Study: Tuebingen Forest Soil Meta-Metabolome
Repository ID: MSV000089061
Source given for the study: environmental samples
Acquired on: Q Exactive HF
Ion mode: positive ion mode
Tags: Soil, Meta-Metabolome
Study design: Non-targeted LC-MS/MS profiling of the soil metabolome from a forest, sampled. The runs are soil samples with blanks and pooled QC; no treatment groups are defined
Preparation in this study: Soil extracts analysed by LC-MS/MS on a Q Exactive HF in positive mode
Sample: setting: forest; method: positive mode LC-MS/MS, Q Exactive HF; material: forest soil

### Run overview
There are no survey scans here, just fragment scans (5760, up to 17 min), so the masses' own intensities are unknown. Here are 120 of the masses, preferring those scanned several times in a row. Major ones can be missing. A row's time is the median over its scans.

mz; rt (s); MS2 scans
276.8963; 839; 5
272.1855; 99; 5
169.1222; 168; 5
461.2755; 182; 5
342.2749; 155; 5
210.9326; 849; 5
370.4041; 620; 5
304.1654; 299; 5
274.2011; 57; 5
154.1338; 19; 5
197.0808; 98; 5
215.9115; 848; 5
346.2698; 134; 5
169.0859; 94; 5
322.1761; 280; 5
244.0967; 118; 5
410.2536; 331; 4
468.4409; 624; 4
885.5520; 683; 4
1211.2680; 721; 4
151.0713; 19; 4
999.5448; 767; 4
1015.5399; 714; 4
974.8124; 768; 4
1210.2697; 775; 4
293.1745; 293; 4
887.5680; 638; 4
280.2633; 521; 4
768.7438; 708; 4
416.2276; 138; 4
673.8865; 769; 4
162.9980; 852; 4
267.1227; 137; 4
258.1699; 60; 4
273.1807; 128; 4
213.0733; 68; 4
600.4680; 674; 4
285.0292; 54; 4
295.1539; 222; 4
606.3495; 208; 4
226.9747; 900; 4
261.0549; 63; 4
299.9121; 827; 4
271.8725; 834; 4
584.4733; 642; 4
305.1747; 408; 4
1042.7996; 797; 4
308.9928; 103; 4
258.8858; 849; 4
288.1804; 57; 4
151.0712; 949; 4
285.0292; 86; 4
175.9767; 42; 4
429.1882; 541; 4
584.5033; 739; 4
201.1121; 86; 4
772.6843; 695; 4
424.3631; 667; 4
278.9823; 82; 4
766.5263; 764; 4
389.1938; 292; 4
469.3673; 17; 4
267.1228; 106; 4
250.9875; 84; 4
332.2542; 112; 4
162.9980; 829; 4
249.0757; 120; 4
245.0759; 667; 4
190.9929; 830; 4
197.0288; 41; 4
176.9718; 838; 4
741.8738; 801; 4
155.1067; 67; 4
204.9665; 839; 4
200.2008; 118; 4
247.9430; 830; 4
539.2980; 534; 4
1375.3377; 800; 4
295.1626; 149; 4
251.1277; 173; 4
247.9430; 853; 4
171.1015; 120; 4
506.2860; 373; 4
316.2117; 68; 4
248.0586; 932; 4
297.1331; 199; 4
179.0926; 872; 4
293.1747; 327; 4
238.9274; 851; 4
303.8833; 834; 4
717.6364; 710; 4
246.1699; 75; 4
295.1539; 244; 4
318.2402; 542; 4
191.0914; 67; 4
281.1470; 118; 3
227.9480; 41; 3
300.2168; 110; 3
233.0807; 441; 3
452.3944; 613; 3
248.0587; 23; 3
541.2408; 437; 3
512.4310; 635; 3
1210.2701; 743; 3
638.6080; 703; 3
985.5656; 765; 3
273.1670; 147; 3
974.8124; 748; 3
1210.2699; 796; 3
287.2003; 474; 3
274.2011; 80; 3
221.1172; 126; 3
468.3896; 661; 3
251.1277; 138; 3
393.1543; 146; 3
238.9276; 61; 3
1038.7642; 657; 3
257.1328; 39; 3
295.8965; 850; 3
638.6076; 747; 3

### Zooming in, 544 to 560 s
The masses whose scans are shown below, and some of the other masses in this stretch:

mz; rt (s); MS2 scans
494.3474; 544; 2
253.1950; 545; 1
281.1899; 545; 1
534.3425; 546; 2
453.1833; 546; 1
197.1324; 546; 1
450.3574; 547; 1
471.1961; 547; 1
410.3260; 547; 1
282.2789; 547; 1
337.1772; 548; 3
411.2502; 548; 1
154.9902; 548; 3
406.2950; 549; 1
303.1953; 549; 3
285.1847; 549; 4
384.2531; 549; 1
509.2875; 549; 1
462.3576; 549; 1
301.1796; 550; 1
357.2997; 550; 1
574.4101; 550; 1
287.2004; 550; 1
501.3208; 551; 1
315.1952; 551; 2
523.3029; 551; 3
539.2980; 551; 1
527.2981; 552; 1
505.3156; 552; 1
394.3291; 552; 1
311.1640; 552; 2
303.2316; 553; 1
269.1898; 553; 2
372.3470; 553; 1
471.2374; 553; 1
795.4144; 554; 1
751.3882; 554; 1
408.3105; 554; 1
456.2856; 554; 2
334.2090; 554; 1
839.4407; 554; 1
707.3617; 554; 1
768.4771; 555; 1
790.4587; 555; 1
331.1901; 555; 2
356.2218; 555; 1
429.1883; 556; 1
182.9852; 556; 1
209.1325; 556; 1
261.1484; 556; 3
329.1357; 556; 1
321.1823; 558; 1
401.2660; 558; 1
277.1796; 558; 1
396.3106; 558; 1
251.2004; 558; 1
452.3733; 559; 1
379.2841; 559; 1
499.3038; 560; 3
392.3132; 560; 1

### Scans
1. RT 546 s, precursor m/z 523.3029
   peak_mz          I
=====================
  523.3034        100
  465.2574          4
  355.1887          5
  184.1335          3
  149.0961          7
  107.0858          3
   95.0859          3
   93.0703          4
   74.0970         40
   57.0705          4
Ion formula probably C30H44NaO6+. This ion alone may not settle the call.

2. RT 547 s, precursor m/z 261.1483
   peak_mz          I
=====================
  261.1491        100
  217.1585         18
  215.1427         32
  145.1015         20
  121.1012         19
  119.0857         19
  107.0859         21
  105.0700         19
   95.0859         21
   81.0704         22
Composition C16H21O3+; not identified further.
Assigned peaks:
81.0704: C6H9+
95.0859: C7H11+
105.0700: C8H9+
107.0859: C8H11+
119.0857: C9H11+
215.1427: C15H19O+ (CH2O2 lost)
217.1585: C15H21O+ (CO2 lost)
261.1491: precursor

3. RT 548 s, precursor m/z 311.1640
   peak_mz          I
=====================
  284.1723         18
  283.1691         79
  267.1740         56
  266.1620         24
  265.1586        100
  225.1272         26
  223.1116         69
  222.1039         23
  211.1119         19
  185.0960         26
Composition C20H23O3+; not identified further.
Assigned peaks:
185.0960: C13H13O+
211.1119: C15H15O+
222.1039: C16H14O+•
223.1116: C16H15O+ (C4H8O2 lost)
225.1272: C16H17O+ (C4H6O2 lost)
265.1586: C19H21O+ (CH2O2 lost)
267.1740: C19H23O+ (CO2 lost)
283.1691: C19H23O2+ (CO lost)

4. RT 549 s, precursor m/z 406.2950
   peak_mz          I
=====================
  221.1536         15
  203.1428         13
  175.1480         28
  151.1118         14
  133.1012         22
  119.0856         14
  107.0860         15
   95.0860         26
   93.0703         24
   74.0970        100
Composition C24H40NO4+; not identified further.
Assigned peaks:
93.0703: C7H9+
95.0860: C7H11+
107.0860: C8H11+
119.0856: C9H11+
151.1118: C10H15O+
175.1480: C13H19+
203.1428: C14H19O+
221.1536: C14H21O2+

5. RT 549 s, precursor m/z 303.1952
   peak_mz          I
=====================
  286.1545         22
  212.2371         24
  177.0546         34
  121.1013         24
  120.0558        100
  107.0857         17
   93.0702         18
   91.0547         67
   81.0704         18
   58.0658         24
Composition C19H27O3+; not identified further.
Assigned peaks:
81.0704: C6H9+
91.0547: C7H7+
93.0702: C7H9+
107.0857: C8H11+
177.0546: C10H9O3+

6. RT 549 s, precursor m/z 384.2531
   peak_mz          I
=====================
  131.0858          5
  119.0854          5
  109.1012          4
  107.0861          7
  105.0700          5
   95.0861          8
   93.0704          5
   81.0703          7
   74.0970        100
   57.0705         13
Ion formula probably C24H34NO3+.
Assigned peaks:
57.0705: C4H9+
74.0970: C4H12N+
81.0703: C6H9+
93.0704: C7H9+
95.0861: C7H11+
105.0700: C8H9+
107.0861: C8H11+
109.1012: C8H13+
119.0854: C9H11+

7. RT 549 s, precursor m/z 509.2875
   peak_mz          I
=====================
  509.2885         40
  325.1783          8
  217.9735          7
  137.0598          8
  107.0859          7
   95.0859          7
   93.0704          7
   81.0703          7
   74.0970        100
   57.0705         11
Ion formula probably C26H46KO7+. This ion alone may not settle the call. Much of the strong signal is not assigned to this ion.

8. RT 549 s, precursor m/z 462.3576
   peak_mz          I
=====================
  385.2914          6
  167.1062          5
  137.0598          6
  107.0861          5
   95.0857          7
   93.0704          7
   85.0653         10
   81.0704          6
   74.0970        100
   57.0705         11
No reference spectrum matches. Tentative formulas, best first: C28H48NO4+, score 0.86. Top candidate: [M+H]+ of C28H47NO4. If C28H48NO4+: assigned product ions: 167.1062 C10H15O2+, 137.0598 C8H9O2+, 107.0861 C8H11+, 95.0857 C7H11+, 93.0704 C7H9+, 85.0653 C5H9O+, 81.0704 C6H9+, 74.0970 C4H12N+, 57.0705 C4H9+.

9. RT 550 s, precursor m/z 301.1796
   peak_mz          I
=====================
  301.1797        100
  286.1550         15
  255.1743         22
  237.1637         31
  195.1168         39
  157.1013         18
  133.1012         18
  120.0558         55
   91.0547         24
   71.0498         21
Composition C19H25O3+; not identified further.
Assigned peaks:
71.0498: C4H7O+
91.0547: C7H7+
157.1013: C12H13+
195.1168: C15H15+
237.1637: C18H21+ (CH2O2 + H2O lost)
255.1743: C18H23O+ (CH2O2 lost)
301.1797: precursor

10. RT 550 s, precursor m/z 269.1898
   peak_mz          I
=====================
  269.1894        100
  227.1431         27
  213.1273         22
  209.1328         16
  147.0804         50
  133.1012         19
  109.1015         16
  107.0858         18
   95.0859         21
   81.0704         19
Composition C19H25O+; not identified further.
Assigned peaks:
81.0704: C6H9+
95.0859: C7H11+
107.0858: C8H11+
109.1015: C8H13+
209.1328: C16H17+ (C3H8O lost)
213.1273: C15H17O+ (C4H8 lost)
227.1431: C16H19O+ (C3H6 lost)
269.1894: precursor

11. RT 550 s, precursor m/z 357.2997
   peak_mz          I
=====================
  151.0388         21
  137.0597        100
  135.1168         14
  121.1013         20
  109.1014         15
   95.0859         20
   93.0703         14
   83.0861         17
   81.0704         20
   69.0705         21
Ion C21H41O4+, likely [M+H]+ of C21H40O4; structure open. Likely class: Glycerolipids.
Assigned peaks:
69.0705: C5H9+
81.0704: C6H9+
83.0861: C6H11+
93.0703: C7H9+
95.0859: C7H11+
109.1014: C8H13+
135.1168: C10H15+
137.0597: C8H9O2+

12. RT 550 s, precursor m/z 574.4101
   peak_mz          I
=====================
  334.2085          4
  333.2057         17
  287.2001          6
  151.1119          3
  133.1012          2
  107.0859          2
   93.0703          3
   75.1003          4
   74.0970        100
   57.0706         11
Ion formula probably C34H56NO6+.
Assigned peaks:
57.0706: C4H9+
74.0970: C4H12N+

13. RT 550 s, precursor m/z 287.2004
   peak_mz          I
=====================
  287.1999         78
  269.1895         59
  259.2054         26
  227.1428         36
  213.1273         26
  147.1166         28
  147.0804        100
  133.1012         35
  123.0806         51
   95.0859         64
Composition C19H27O2+; not identified further.
Assigned peaks:
95.0859: C7H11+
147.1166: C11H15+
213.1273: C15H17O+ (C4H10O lost)
227.1428: C16H19O+ (C3H8O lost)
259.2054: C18H27O+ (CO lost)
287.1999: precursor

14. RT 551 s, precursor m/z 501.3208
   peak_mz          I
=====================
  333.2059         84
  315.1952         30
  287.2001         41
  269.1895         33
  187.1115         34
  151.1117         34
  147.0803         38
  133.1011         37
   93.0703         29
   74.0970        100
Ion formula probably C30H45O6+.
Assigned peaks:
93.0703: C7H9+
151.1117: C10H15O+
187.1115: C13H15O+
315.1952: C20H27O3+
333.2059: C20H29O4+
Candidates for C30H44O6 [M+H]+, with the chance of each:
0.06 CCC1COC2C(C)OC(OCC34CC5C(C)CCC5C5(C=O)CC3C=C(C(C)C)C54C(=O)O)CC12
0.04 CC(C)C1=CC2CC3(C=O)C4CCC(C)C4CC2(COC2CC4C(OCC4(C)C)C(C)O2)C13C(=O)O
0.90 none of these

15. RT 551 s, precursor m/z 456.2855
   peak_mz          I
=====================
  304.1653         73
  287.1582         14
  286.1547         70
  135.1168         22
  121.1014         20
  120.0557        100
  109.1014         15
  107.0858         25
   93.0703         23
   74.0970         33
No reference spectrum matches. No confident formula. Low-mass fragments fit 135.1168 C10H15+, 120.0557 C6H6N3+, 109.1014 C8H13+, 107.0858 C8H11+, 93.0703 C7H9+, 74.0970 C4H12N+.

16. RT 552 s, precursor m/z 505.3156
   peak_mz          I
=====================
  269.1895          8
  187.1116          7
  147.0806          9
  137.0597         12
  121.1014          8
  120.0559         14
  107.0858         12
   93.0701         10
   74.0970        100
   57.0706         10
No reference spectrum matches. No confident formula. Low-mass fragments fit 120.0559 C6H6N3+, 107.0858 C8H11+, 93.0701 C7H9+, 74.0970 C4H12N+.

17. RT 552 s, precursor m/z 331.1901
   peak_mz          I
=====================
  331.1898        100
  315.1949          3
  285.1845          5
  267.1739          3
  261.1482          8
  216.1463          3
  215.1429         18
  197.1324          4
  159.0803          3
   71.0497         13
Ion C20H27O4+, likely [M+H]+ of C20H26O4; structure open.
Assigned peaks:
71.0497: C4H7O+
159.0803: C11H11O+
197.1324: C15H17+
215.1429: C15H19O+
261.1482: C16H21O3+ (C4H6O lost)
331.1898: precursor

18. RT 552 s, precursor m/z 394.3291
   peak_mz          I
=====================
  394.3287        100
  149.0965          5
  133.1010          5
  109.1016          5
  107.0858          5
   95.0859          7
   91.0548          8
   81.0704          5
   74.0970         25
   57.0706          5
Composition C22H45NNaO3+; not identified further. This ion alone may not settle the call.
Assigned peaks:
57.0706: C4H9+
74.0970: C4H12N+
81.0704: C6H9+
91.0548: C7H7+
95.0859: C7H11+
107.0858: C8H11+
109.1016: C8H13+
394.3287: precursor

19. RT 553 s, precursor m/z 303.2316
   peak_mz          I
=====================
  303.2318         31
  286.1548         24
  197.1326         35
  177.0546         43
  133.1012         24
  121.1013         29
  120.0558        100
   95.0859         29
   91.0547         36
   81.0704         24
Composition C20H31O2+; not identified further.
Assigned peaks:
81.0704: C6H9+
91.0547: C7H7+
95.0859: C7H11+
303.2318: precursor

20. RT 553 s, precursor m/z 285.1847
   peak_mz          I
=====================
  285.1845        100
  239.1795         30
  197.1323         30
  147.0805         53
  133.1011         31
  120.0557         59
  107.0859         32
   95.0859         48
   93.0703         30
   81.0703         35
Composition C19H25O2+; not identified further.
Assigned peaks:
81.0703: C6H9+
93.0703: C7H9+
95.0859: C7H11+
107.0859: C8H11+
197.1323: C15H17+ (C4H8O2 lost)
239.1795: C18H23+ (CH2O2 lost)
285.1845: precursor

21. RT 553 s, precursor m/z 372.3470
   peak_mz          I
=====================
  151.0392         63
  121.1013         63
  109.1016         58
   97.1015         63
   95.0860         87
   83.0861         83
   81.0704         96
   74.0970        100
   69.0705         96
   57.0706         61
Ion formula probably C22H46NO3+.
Assigned peaks:
57.0706: C4H9+
69.0705: C5H9+
74.0970: C4H12N+
81.0704: C6H9+
83.0861: C6H11+
95.0860: C7H11+
97.1015: C7H13+
109.1016: C8H13+

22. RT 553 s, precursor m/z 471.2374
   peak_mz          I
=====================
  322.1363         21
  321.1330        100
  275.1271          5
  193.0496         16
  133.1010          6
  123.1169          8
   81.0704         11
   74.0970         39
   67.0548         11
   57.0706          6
Ion formula probably C27H35O7+.
Assigned peaks:
57.0706: C4H9+
67.0548: C5H7+
81.0704: C6H9+
123.1169: C9H15+
193.0496: C10H9O4+
321.1330: C17H21O6+

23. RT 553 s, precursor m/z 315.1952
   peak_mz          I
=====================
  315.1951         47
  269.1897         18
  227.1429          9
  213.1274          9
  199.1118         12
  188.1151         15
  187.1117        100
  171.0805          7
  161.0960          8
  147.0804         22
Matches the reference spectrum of 1,4a-dimethyl-9-oxo-7-propan-2-yl-3,4,10,10a-tetrahydro-2H-phenanthrene-1-carboxylic acid. Formula C20H26O3, ion [M+H]+, structure O=C(O)C1(C)CCCC2(C)c3ccc(C(C)C)cc3C(=O)CC12. Belongs to Lipids and lipid-like molecules > Prenol lipids.
Assigned peaks:
171.0805: C12H11O+
187.1117: C13H15O+
199.1118: C14H15O+
213.1274: C15H17O+
227.1429: C16H19O+ (C4H8O2 lost)
269.1897: C19H25O+ (CH2O2 lost)
315.1951: precursor

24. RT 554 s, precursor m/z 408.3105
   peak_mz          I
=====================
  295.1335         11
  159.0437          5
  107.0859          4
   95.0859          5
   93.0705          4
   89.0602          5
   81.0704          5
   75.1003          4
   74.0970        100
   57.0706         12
Composition C24H42NO4+; not identified further.
Assigned peaks:
57.0706: C4H9+
81.0704: C6H9+
95.0859: C7H11+
107.0859: C8H11+
159.0437: C10H7O2+

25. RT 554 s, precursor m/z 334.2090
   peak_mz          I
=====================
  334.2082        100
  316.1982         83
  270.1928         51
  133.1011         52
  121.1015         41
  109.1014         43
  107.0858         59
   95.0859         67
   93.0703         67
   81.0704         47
Ion C20H29O4+, likely [M+H]+ of C20H28O4; structure open. The selected precursor is its M+1 isotope peak.

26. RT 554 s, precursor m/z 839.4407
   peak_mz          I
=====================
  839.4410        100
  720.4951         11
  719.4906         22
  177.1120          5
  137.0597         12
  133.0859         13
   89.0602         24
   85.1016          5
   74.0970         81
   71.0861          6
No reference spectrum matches. No confident formula. Low-mass fragments fit 89.0602 C4H9O2+, 85.1016 C6H13+, 74.0970 C4H12N+, 71.0861 C5H11+.

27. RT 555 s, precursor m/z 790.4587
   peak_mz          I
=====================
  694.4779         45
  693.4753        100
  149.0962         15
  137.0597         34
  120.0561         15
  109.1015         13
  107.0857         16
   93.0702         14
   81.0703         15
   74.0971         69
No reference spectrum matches. No confident formula. Low-mass fragments fit 120.0561 C6H6N3+, 109.1015 C8H13+, 107.0857 C8H11+, 93.0702 C7H9+, 81.0703 C6H9+, 74.0971 C4H12N+.

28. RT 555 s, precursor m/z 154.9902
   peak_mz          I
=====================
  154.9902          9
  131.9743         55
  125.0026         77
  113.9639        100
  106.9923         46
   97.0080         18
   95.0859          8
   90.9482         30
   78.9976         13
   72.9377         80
Likely iron adduct ion: FeC4H7N2O+.

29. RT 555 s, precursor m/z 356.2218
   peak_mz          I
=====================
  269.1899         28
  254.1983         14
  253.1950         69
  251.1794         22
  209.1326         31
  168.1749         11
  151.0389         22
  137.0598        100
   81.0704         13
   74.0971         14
Ion formula probably C22H30NO3+. This ion alone may not settle the call.
Assigned peaks:
74.0971: C4H12N+
81.0704: C6H9+
137.0598: C8H9O2+
151.0389: C8H7O3+
168.1749: C11H22N+
209.1326: C16H17+
251.1794: C19H23+
253.1950: C19H25+
269.1899: C19H25O+ (C3H5NO2 lost)

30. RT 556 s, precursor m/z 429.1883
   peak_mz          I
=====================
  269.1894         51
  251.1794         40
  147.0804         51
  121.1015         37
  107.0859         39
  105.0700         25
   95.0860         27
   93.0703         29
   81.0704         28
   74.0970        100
Ion C22H30NaO7+, likely [M+Na]+ of C22H30O7; structure open. This scan alone may not settle the call.
Assigned peaks:
81.0704: C6H9+
93.0703: C7H9+
95.0860: C7H11+
105.0700: C8H9+
107.0859: C8H11+
251.1794: C19H23+

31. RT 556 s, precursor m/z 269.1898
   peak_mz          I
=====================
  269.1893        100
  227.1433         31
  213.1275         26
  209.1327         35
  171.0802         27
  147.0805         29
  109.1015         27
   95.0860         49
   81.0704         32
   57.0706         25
Composition C19H25O+; not identified further. Possibly formed in the source.
Assigned peaks:
57.0706: C4H9+
81.0704: C6H9+
95.0860: C7H11+
109.1015: C8H13+
171.0802: C12H11O+ (C7H14 lost)
209.1327: C16H17+ (C3H8O lost)
213.1275: C15H17O+ (C4H8 lost)
227.1433: C16H19O+ (C3H6 lost)
269.1893: precursor

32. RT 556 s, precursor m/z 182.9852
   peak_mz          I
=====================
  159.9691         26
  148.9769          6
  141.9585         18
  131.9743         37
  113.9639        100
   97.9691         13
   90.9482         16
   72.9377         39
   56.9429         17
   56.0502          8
Reads as inorganic or metal-containing ion.

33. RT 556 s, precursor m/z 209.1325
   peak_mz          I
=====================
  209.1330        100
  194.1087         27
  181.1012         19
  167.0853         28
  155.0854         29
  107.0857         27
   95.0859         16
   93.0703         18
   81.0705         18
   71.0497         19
Ion formula probably C16H17+.
Assigned peaks:
81.0705: C6H9+
93.0703: C7H9+
95.0859: C7H11+
107.0857: C8H11+
155.0854: C12H11+ (C4H6 lost)
167.0853: C13H11+ (C3H6 lost)
181.1012: C14H13+ (C2H4 lost)
194.1087: C15H14+•
209.1330: precursor

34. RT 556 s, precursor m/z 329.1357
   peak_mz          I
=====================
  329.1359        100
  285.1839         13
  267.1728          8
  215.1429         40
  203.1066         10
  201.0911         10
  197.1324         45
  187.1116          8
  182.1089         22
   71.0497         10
Ion formula probably C17H22NaO5+.
Assigned peaks:
71.0497: C4H7O+
182.1089: C14H14+•
187.1116: C13H15O+
197.1324: C15H17+
201.0911: C13H13O2+
203.1066: C13H15O2+
215.1429: C15H19O+
329.1359: precursor

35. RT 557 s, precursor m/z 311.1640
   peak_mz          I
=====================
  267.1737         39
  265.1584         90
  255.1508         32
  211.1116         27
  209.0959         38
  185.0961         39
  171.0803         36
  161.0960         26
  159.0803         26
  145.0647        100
Ion C20H23O3+, likely [M+H]+ of C20H22O3; structure open.
Assigned peaks:
145.0647: C10H9O+
159.0803: C11H11O+
161.0960: C11H13O+
171.0803: C12H11O+
185.0961: C13H13O+
209.0959: C15H13O+
211.1116: C15H15O+
265.1584: C19H21O+ (CH2O2 lost)
Candidates for C20H22O3 [M+H]+, with the chance of each:
0.10 Cc1c2c(cc3occc13)C1(C)CC=CC(C)(C(=O)O)C1CC2 (in silico)
0.04 C=C(C)c1cc2c(cc1O)C1(C)CCC3=C(COC3=O)C1CC2
0.86 none of these

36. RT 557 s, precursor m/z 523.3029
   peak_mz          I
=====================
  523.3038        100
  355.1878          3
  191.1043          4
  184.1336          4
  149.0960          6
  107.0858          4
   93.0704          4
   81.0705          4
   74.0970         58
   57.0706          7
Ion formula probably C30H44NaO6+. This ion alone may not settle the call.

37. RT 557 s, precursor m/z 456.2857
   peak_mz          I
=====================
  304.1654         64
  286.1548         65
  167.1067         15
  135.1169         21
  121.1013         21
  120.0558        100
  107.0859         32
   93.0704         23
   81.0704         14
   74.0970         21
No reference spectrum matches. Tentative formulas, best first: C26H38N3O4+, score 0.64. Top candidate: [M+H]+ of C26H37N3O4. If C26H38N3O4+: peaks explained: 304.1654 C16H22N3O3+, 286.1548 C16H20N3O2+, 167.1067 C10H15O2+, 135.1169 C10H15+, 120.0558 C6H6N3+, 107.0859 C8H11+, 93.0704 C7H9+, 81.0704 C6H9+, 74.0970 C4H12N+.

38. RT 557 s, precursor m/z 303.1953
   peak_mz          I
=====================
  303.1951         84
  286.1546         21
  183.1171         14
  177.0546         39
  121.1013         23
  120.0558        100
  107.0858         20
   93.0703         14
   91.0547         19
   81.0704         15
Composition C19H27O3+; not identified further.
Assigned peaks:
81.0704: C6H9+
91.0547: C7H7+
93.0703: C7H9+
107.0858: C8H11+
177.0546: C10H9O3+
183.1171: C14H15+
303.1951: precursor

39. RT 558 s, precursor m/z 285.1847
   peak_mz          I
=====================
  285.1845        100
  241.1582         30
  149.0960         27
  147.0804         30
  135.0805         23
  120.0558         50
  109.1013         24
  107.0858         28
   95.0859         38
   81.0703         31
Composition C19H25O2+; not identified further.
Assigned peaks:
81.0703: C6H9+
95.0859: C7H11+
107.0858: C8H11+
109.1013: C8H13+
285.1845: precursor

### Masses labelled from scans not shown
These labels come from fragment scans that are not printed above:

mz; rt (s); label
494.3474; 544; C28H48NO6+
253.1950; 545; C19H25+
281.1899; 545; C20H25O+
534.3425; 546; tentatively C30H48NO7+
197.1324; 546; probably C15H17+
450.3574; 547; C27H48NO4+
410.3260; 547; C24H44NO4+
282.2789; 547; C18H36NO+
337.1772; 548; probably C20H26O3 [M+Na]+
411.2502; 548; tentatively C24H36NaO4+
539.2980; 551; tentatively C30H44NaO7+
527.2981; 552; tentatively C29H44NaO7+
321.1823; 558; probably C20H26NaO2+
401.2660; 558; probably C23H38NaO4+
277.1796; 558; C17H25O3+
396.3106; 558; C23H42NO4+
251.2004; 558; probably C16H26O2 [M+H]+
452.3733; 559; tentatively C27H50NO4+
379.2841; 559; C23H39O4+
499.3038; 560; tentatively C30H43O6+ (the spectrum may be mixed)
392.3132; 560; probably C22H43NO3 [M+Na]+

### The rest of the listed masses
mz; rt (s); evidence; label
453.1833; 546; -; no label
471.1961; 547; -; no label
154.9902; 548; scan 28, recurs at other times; probably an iron adduct ion (perhaps background, or a peak's tail)
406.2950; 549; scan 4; C24H40NO4+
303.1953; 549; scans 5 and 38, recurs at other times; C19H27O3+ (perhaps background, or a peak's tail)
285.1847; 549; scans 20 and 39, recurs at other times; C19H25O2+ (perhaps background, or a peak's tail)
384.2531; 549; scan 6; tentatively C24H34NO3+
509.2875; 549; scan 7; tentatively C26H46KO7+ (the spectrum may be mixed)
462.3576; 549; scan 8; no label
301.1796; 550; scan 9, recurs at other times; C19H25O3+ (perhaps background, or a peak's tail)
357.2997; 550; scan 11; probably C21H40O4 [M+H]+
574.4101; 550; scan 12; tentatively C34H56NO6+
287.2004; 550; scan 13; C19H27O2+
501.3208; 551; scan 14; tentatively C30H45O6+
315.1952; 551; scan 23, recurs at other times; putatively 1,4a-dimethyl-9-oxo-7-propan-2-yl-3,4,10,10a-tetrahydro-2H-phenanthrene-1-carboxylic acid, C20H26O3 [M+H]+ (perhaps background, or a peak's tail)
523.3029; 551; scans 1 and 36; tentatively C30H44NaO6+
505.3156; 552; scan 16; no label
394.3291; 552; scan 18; probably C22H45NNaO3+
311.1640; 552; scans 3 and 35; probably C20H22O3 [M+H]+
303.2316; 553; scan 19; C20H31O2+
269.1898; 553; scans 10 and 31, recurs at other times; C19H25O+ (perhaps background, or a peak's tail)
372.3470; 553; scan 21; tentatively C22H46NO3+
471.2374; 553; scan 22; tentatively C27H35O7+
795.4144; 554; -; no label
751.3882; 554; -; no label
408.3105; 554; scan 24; C24H42NO4+
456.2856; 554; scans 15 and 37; no label
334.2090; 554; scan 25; perhaps an isotope peak of C20H29O4+
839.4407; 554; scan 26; no label
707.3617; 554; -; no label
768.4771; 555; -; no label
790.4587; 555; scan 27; no label
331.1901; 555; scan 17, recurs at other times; probably C20H26O4 [M+H]+ (perhaps background, or a peak's tail)
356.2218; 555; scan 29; tentatively C22H30NO3+
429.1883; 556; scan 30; probably C22H30O7 [M+Na]+
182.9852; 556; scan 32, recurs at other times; probably an inorganic or metal-containing ion (perhaps background, or a peak's tail)
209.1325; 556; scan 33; tentatively C16H17+
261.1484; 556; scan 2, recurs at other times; C16H21O3+ (perhaps background, or a peak's tail)
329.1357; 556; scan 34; tentatively C17H22NaO5+